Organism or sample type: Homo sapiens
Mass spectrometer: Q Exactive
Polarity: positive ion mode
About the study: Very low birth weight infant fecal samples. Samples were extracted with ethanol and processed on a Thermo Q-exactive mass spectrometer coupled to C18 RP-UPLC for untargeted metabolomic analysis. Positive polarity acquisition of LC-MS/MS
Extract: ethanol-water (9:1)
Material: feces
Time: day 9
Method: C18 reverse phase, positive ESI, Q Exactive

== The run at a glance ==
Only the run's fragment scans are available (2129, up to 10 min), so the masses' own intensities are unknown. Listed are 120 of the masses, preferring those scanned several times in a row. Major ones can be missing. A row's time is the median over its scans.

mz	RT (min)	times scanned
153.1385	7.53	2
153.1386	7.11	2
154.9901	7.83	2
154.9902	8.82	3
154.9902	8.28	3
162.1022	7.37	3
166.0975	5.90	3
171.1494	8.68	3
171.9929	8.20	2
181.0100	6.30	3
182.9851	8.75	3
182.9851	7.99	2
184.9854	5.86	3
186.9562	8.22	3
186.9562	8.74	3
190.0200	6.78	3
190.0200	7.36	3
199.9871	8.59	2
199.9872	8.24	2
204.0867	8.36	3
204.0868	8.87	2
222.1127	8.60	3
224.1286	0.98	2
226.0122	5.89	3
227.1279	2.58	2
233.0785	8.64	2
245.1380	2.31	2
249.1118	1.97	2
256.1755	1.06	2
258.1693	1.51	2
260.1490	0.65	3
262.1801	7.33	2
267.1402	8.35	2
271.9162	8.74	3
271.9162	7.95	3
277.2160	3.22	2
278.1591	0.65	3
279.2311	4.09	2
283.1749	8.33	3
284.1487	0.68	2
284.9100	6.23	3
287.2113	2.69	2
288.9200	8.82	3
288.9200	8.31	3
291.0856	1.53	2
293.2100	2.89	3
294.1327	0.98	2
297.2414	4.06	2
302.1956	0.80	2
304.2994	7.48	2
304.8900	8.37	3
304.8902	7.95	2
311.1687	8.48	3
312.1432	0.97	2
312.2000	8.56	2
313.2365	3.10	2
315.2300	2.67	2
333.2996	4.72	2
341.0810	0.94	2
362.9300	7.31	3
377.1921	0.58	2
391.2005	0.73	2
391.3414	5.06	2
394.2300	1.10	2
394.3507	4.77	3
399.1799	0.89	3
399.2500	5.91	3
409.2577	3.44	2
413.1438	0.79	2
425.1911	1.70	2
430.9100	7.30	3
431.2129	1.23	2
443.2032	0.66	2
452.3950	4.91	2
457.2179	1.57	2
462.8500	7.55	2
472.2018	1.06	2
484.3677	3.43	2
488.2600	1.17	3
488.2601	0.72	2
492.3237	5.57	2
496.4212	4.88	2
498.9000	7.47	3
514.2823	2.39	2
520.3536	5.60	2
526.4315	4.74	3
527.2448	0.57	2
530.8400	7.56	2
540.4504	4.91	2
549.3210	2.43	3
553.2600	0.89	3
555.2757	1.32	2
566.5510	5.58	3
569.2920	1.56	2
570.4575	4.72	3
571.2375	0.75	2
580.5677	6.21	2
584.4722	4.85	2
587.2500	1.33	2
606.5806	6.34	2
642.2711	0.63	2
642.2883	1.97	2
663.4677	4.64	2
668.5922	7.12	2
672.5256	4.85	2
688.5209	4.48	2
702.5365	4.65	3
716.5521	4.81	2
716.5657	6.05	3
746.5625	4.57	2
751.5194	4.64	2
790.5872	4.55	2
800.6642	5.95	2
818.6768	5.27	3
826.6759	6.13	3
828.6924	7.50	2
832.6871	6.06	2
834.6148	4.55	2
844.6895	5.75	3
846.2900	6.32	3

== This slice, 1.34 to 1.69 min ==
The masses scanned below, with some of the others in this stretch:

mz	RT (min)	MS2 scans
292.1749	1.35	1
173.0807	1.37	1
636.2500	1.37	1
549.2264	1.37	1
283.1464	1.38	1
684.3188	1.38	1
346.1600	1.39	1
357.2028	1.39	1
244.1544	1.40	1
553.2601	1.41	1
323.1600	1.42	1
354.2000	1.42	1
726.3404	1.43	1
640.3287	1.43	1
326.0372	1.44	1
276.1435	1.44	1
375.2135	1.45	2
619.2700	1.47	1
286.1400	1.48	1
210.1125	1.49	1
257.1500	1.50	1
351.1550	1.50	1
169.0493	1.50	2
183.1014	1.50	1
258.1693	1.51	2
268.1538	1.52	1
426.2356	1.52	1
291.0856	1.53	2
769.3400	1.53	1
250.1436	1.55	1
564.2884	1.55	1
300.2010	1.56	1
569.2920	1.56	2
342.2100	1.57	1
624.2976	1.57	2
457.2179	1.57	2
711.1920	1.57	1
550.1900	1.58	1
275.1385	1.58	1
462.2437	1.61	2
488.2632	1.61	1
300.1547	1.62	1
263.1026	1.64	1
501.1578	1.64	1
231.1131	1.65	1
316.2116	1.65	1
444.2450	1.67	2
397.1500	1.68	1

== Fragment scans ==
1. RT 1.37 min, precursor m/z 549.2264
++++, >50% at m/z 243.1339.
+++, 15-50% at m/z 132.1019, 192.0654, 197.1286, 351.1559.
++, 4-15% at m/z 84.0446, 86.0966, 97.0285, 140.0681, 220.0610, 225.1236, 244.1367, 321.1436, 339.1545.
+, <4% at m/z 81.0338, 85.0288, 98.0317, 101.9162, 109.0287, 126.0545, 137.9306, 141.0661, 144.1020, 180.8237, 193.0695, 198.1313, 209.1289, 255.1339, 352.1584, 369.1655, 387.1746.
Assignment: By mass alone: 86.0966 C5H12N+, 84.0446 C4H6NO+. Ranked ion formulas (unconfirmed): C27H37N2O8S+ 0.08. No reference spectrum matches.

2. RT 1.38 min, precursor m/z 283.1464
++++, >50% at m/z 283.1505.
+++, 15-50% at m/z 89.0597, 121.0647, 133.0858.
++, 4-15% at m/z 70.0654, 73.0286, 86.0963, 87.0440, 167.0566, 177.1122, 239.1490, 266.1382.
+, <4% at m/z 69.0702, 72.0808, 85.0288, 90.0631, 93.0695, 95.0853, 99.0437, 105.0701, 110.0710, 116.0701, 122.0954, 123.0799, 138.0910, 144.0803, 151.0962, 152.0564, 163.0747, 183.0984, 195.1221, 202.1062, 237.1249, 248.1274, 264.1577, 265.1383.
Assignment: By mass alone: 116.0701 C5H10NO2+, 89.0597 C4H9O2+, 87.0440 C4H7O2+, 86.0963 C5H12N+, 73.0286 C3H5O2+, 70.0654 C4H8N+. No formula scored well. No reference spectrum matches.

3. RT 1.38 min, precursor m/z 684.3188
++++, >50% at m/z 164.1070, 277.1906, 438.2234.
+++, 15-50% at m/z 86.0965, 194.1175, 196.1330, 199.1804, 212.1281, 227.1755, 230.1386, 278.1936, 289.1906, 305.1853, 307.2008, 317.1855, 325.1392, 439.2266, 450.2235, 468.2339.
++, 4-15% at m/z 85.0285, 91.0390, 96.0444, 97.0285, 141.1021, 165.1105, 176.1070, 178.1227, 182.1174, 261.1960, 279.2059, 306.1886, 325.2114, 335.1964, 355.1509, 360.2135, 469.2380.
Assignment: By mass alone: 91.0390 C3H7O3+, 86.0965 C5H12N+, 85.0285 C4H5O2+. No formula scored well. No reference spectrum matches.

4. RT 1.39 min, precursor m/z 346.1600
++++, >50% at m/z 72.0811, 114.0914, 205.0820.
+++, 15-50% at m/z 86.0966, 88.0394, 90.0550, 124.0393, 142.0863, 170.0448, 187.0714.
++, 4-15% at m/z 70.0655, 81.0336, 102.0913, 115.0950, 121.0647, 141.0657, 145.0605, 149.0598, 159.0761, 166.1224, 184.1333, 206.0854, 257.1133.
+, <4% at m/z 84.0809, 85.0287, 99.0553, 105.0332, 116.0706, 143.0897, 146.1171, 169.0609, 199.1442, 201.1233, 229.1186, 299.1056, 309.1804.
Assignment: Likely formula C14H23N3O7 ([M+H]+, ion C14H24N3O7+).
Candidates for C14H23N3O7 [M+H]+, with the chance of each:
CC(=O)NC(C(=O)NC(CC(=O)O)C(=O)NC(C)C(=O)O)C(C)C (in silico): 0.22
CC(=O)NC(C(=O)NC(C)C(=O)NC(CC(=O)O)C(=O)O)C(C)C: 0.03
not listed: 0.75
Peak assignments:
257.1133 C11H17N2O5+
205.0820 C7H13N2O5+
187.0714 C7H11N2O4+
184.1333 C10H18NO2+
170.0448 C7H8NO4+
166.1224 C10H16NO+
159.0761 C6H11N2O3+
149.0598 C9H9O2+
145.0605 C5H9N2O3+
142.0863 C7H12NO2+
141.0657 C6H9N2O2+
124.0393 C6H6NO2+
121.0647 C8H9O+
114.0914 C6H12NO+
102.0913 C5H12NO+
90.0550 C3H8NO2+
88.0394 C3H6NO2+
86.0966 C5H12N+
81.0336 C5H5O+
72.0811 C4H10N+
70.0655 C4H8N+

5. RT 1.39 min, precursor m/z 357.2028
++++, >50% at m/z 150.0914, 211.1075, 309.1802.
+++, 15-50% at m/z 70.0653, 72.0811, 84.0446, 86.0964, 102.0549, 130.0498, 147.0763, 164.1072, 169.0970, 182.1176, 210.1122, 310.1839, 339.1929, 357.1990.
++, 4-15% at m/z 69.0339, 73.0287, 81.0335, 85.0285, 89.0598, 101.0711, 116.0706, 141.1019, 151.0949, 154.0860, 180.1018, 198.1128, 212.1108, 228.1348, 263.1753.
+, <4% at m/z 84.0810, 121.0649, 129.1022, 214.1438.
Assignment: Precursor loses H2O to 339.1929. Ranked ion formulas (unconfirmed): C17H29N2O6+ 0.52. The first would be C17H28N2O6 as [M+H]+. Under C17H29N2O6+: fragment formulas: 339.1929 C17H27N2O5+, 309.1802 C16H25N2O4+, 263.1753 C15H23N2O2+, 211.1075 C10H15N2O3+, 210.1122 C11H16NO3+, 198.1128 C10H16NO3+, 182.1176 C10H16NO2+, 180.1018 C10H14NO2+, 169.0970 C8H13N2O2+, 164.1072 C10H14NO+, 154.0860 C8H12NO2+, 150.0914 C9H12NO+, 147.0763 C5H11N2O3+, 141.1019 C7H13N2O+, 130.0498 C5H8NO3+, 116.0706 C5H10NO2+, 102.0549 C4H8NO2+, 101.0711 C4H9N2O+, 89.0598 C4H9O2+, 86.0964 C5H12N+, 85.0285 C4H5O2+, 84.0446 C4H6NO+, 81.0335 C5H5O+, 73.0287 C3H5O2+, 72.0811 C4H10N+, 70.0653 C4H8N+, 69.0339 C4H5O+. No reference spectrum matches.

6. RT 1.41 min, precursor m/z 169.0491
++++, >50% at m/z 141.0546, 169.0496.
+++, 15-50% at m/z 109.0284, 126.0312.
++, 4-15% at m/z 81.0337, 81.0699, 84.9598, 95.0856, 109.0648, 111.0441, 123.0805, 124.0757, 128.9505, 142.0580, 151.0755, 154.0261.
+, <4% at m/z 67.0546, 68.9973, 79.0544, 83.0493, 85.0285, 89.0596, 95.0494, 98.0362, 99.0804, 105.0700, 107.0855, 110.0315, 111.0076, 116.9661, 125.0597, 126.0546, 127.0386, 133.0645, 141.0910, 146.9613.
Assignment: Likely formula C8H8O4 ([M+H]+, ion C8H9O4+).
Peak assignments:
169.0496 C8H9O4+ (precursor)
141.0546 C7H9O3+
126.0312 C6H6O3+•
111.0441 C6H7O2+
109.0284 C6H5O2+
81.0699 C6H9+
81.0337 C5H5O+

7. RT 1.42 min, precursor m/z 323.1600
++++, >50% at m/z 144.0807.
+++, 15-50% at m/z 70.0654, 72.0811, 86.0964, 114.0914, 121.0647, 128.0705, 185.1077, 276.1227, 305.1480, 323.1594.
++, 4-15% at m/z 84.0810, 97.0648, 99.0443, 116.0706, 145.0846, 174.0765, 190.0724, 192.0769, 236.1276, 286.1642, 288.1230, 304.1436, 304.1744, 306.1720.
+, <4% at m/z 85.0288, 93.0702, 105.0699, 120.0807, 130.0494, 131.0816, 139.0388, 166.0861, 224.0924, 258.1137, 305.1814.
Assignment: Ion formula probably C16H23N2O5+.
Peak assignments:
323.1594 C16H23N2O5+ (precursor)
305.1480 C16H21N2O4+
304.1436 C16H20N2O4+•
288.1230 C16H18NO4+
276.1227 C15H18NO4+
236.1276 C13H18NO3+
192.0769 C11H12O3+•
185.1077 C12H13N2+
174.0765 C7H12NO4+
144.0807 C10H10N+
128.0705 C6H10NO2+
121.0647 C8H9O+
116.0706 C5H10NO2+
114.0914 C6H12NO+
99.0443 C5H7O2+
97.0648 C6H9O+
86.0964 C5H12N+
84.0810 C5H10N+
72.0811 C4H10N+
70.0654 C4H8N+

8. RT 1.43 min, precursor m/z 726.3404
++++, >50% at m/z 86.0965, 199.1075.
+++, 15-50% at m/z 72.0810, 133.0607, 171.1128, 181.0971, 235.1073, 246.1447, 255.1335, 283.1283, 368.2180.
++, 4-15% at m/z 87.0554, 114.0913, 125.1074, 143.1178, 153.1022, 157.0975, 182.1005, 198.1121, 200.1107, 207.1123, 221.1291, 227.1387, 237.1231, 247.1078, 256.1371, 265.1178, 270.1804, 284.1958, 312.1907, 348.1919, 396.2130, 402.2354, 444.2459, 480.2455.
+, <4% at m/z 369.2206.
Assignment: Precursor loses C12H20O10 to 402.2354. By mass alone: 86.0965 C5H12N+, 72.0810 C4H10N+. No formula scored well. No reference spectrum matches.

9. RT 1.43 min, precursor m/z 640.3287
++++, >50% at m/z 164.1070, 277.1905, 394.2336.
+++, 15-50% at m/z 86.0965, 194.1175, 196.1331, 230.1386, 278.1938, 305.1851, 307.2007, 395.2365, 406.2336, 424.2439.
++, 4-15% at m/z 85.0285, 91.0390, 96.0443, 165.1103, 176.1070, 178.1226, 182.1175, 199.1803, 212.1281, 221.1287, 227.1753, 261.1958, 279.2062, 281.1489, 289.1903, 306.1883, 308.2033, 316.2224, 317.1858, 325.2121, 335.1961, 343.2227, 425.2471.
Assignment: By mass alone: 86.0965 C5H12N+, 85.0285 C4H5O2+. No formula scored well. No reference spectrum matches.

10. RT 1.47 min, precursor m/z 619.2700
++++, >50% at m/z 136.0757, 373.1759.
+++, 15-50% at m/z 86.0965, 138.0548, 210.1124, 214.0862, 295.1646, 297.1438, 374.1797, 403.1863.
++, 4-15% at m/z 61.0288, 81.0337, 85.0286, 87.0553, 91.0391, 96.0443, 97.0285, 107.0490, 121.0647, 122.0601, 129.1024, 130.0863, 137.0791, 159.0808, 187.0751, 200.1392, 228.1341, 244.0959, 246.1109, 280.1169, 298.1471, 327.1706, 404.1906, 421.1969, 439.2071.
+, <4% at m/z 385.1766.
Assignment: Precursor loses C12H20O10 to 295.1646. By mass alone: 91.0391 C3H7O3+, 86.0965 C5H12N+, 85.0286 C4H5O2+, 61.0288 C2H5O2+. No formula scored well. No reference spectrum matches.

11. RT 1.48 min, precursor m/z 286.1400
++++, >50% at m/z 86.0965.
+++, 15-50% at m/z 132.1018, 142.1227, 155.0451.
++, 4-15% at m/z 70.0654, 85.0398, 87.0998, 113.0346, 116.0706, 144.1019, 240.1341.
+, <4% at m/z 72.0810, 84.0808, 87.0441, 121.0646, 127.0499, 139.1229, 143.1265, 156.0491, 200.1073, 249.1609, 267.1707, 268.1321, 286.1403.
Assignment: Likely formula C12H19N3O5 ([M+H]+, ion C12H20N3O5+).
Candidates for C12H19N3O5 [M+H]+, with the chance of each:
CC(C)CC(NC(=O)CCC1NC(=O)NC1=O)C(=O)O: 0.26
not listed: 0.74
Peak assignments:
286.1403 C12H20N3O5+ (precursor)
240.1341 C11H18N3O3+
155.0451 C6H7N2O3+
144.1019 C7H14NO2+
142.1227 C8H16NO+
132.1018 C6H14NO2+
116.0706 C5H10NO2+
113.0346 C4H5N2O2+
86.0965 C5H12N+
85.0398 C3H5N2O+
70.0654 C4H8N+

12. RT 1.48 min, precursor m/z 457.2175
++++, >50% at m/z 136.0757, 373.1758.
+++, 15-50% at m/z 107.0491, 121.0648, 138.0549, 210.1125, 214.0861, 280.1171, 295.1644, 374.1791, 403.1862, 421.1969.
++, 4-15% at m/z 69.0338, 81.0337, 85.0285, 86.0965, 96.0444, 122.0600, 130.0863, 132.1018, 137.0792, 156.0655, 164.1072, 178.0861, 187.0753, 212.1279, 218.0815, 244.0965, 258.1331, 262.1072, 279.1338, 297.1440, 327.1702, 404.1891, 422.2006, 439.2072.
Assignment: Likely formula C21H32N2O9 ([M+H]+, ion C21H33N2O9+).
Peak assignments:
439.2072 C21H31N2O8+
421.1969 C21H29N2O7+
403.1862 C21H27N2O6+
373.1758 C20H25N2O5+
327.1702 C19H23N2O3+
297.1440 C14H21N2O5+
295.1644 C15H23N2O4+
280.1171 C14H18NO5+
279.1338 C14H19N2O4+
262.1072 C14H16NO4+
258.1331 C12H20NO5+
244.0965 C14H14NO3+
218.0815 C12H12NO3+
214.0861 C13H12NO2+
212.1279 C11H18NO3+
210.1125 C11H16NO3+
187.0753 C12H11O2+
178.0861 C10H12NO2+
164.1072 C10H14NO+
156.0655 C7H10NO3+
138.0549 C7H8NO2+
136.0757 C8H10NO+
132.1018 C6H14NO2+
130.0863 C6H12NO2+
122.0600 C7H8NO+
121.0648 C8H9O+
107.0491 C7H7O+
96.0444 C5H6NO+
86.0965 C5H12N+
85.0285 C4H5O2+
81.0337 C5H5O+
69.0338 C4H5O+

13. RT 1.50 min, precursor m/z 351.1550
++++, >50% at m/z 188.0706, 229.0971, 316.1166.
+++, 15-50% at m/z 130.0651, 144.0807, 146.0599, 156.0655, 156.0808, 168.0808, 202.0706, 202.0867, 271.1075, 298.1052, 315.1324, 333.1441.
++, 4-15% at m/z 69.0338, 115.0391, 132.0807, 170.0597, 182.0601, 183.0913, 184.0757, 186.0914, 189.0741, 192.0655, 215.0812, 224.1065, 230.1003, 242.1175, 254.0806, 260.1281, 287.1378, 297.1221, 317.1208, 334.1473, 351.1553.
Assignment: Likely formula C17H22N2O6 ([M+H]+, ion C17H23N2O6+).
Peak assignments:
351.1553 C17H23N2O6+ (precursor)
333.1441 C17H21N2O5+
316.1166 C17H18NO5+
315.1324 C17H19N2O4+
297.1221 C17H17N2O3+
287.1378 C16H19N2O3+
271.1075 C15H15N2O3+
260.1281 C15H18NO3+
254.0806 C15H12NO3+
242.1175 C15H16NO2+
229.0971 C13H13N2O2+
224.1065 C15H14NO+
215.0812 C12H11N2O2+
202.0867 C12H12NO2+
202.0706 C8H12NO5+
192.0655 C10H10NO3+
188.0706 C11H10NO2+
186.0914 C12H12NO+
184.0757 C12H10NO+
183.0913 C12H11N2+
182.0601 C12H8NO+
170.0597 C11H8NO+
168.0808 C12H10N+
156.0808 C11H10N+
156.0655 C7H10NO3+
146.0599 C9H8NO+
144.0807 C10H10N+
132.0807 C9H10N+
130.0651 C9H8N+
115.0391 C5H7O3+
69.0338 C4H5O+

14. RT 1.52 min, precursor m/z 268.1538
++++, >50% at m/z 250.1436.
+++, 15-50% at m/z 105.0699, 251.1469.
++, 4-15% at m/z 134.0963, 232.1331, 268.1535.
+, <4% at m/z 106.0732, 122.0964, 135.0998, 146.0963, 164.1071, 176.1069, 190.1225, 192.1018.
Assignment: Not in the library, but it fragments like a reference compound (OCC(O)C(O)C(O)C(CO)NCCc1ccccc1) offset by -18.0106 = -H2O. That gives C14H22NO4+. Suggests water lost: an anhydro form, or an in-source dehydration ion of the same compound. The formula is firmer than the structure.
Peak assignments:
268.1535 C14H22NO4+ (precursor)
250.1436 C14H20NO3+
232.1331 C14H18NO2+
176.1069 C11H14NO+
164.1071 C10H14NO+
146.0963 C10H12N+
134.0963 C9H12N+
122.0964 C8H12N+
105.0699 C8H9+

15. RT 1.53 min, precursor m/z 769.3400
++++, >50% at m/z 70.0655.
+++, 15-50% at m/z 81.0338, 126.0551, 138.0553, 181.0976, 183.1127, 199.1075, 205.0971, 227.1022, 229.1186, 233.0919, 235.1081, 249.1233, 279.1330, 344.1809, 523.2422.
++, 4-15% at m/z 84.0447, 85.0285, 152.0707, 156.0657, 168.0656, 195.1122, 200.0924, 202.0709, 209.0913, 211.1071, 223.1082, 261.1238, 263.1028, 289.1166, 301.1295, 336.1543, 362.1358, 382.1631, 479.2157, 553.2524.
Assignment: By mass alone: 138.0553 C7H8NO2+, 85.0285 C4H5O2+, 84.0447 C4H6NO+, 81.0338 C5H5O+, 70.0655 C4H8N+. No formula scored well. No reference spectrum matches.

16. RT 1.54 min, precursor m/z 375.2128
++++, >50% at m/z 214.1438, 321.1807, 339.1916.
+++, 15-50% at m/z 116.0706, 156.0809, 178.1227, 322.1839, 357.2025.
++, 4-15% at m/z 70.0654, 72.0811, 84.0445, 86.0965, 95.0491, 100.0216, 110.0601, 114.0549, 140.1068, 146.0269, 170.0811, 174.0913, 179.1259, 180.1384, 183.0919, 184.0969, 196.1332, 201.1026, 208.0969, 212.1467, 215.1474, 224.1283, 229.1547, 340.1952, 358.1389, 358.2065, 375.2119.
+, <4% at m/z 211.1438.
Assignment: Likely formula C17H30N2O7 ([M+H]+, ion C17H31N2O7+).
Peak assignments:
375.2119 C17H31N2O7+ (precursor)
357.2025 C17H29N2O6+
339.1916 C17H27N2O5+
321.1807 C17H25N2O4+
229.1547 C11H21N2O3+
224.1283 C12H18NO3+
214.1438 C11H20NO3+
201.1026 C12H13N2O+
196.1332 C11H18NO2+
184.0969 C9H14NO3+
183.0919 C12H11N2+
180.1384 C11H18NO+
178.1227 C11H16NO+
174.0913 C11H12NO+
170.0811 C8H12NO3+
156.0809 C11H10N+
140.1068 C8H14NO+
116.0706 C5H10NO2+
114.0549 C5H8NO2+
110.0601 C6H8NO+
95.0491 C6H7O+
86.0965 C5H12N+
84.0445 C4H6NO+
72.0811 C4H10N+
70.0654 C4H8N+

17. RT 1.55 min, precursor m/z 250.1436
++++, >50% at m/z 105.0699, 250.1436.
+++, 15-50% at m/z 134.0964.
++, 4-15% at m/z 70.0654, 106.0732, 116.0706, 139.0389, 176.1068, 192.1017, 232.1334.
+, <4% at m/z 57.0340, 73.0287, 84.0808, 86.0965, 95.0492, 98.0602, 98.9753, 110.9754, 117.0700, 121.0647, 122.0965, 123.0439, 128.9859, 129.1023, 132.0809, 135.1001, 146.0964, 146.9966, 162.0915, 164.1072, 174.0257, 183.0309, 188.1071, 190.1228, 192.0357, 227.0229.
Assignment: Ion formula probably C14H20NO3+.
Peak assignments:
250.1436 C14H20NO3+ (precursor)
232.1334 C14H18NO2+
192.1017 C11H14NO2+
176.1068 C11H14NO+
139.0389 C7H7O3+
134.0964 C9H12N+
116.0706 C5H10NO2+
105.0699 C8H9+
86.0965 C5H12N+
70.0654 C4H8N+

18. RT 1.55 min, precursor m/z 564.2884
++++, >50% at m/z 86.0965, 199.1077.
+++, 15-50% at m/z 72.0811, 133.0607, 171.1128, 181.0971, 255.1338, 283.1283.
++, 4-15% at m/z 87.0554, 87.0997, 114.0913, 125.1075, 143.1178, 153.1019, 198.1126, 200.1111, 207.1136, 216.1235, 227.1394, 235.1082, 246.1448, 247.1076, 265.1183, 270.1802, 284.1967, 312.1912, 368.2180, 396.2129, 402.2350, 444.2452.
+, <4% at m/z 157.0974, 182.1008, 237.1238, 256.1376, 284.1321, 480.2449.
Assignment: Likely formula C23H41N5O11 ([M+H]+, ion C23H42N5O11+).
Peak assignments:
402.2350 C17H32N5O6+
396.2129 C19H30N3O6+
368.2180 C18H30N3O5+
312.1912 C15H26N3O4+
284.1967 C14H26N3O3+
283.1283 C13H19N2O5+
270.1802 C13H24N3O3+
265.1183 C13H17N2O4+
255.1338 C12H19N2O4+
247.1076 C13H15N2O3+
246.1448 C10H20N3O4+
235.1082 C12H15N2O3+
227.1394 C11H19N2O3+
207.1136 C11H15N2O2+
199.1077 C9H15N2O3+
198.1126 C10H16NO3+
181.0971 C9H13N2O2+
171.1128 C8H15N2O2+
153.1019 C8H13N2O+
143.1178 C7H15N2O+
133.0607 C4H9N2O3+
125.1075 C7H13N2+
114.0913 C6H12NO+
87.0554 C3H7N2O+
86.0965 C5H12N+
72.0811 C4H10N+

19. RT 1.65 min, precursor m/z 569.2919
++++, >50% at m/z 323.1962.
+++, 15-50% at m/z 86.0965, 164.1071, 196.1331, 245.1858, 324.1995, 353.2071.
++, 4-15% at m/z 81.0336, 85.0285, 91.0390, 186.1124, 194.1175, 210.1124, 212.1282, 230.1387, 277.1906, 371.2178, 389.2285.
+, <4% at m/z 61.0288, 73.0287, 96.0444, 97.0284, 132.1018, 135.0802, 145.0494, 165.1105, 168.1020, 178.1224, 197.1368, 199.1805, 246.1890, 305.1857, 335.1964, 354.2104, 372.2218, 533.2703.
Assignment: Precursor loses C12H20O10 to 245.1858. By mass alone: 86.0965 C5H12N+. No formula scored well. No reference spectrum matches.

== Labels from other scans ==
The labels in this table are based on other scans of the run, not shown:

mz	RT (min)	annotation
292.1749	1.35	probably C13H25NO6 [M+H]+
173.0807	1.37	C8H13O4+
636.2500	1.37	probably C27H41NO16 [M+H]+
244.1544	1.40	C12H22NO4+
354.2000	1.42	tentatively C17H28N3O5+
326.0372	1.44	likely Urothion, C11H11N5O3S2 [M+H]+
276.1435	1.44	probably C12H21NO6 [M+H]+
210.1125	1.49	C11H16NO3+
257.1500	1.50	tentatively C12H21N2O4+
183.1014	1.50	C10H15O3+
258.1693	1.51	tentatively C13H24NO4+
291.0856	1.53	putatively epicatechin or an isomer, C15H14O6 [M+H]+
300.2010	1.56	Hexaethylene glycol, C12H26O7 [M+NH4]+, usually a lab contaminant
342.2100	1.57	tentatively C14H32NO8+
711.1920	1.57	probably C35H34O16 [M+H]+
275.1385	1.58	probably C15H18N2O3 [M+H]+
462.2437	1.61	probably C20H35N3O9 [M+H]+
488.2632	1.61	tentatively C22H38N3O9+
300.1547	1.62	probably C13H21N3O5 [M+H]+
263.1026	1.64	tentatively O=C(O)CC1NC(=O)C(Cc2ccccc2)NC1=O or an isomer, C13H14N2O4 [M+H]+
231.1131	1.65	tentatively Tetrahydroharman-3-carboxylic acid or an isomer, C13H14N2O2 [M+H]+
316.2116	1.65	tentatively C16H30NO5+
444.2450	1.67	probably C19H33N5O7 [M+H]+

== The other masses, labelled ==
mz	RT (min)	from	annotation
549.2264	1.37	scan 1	unassigned
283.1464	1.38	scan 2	unassigned
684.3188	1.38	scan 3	unassigned
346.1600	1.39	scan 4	probably C14H23N3O7 [M+H]+
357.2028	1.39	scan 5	unassigned
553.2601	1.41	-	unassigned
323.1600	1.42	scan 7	tentatively C16H23N2O5+
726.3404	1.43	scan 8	unassigned
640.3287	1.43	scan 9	unassigned
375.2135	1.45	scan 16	probably C17H30N2O7 [M+H]+
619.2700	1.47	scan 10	unassigned
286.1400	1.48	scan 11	probably C12H19N3O5 [M+H]+
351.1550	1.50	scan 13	probably C17H22N2O6 [M+H]+
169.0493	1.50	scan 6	probably C8H8O4 [M+H]+
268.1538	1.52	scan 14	C14H22NO4+
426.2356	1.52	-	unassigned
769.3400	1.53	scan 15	unassigned
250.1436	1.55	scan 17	tentatively C14H20NO3+
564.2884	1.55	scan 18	probably C23H41N5O11 [M+H]+
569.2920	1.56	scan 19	unassigned
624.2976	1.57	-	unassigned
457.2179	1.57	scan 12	probably C21H32N2O9 [M+H]+
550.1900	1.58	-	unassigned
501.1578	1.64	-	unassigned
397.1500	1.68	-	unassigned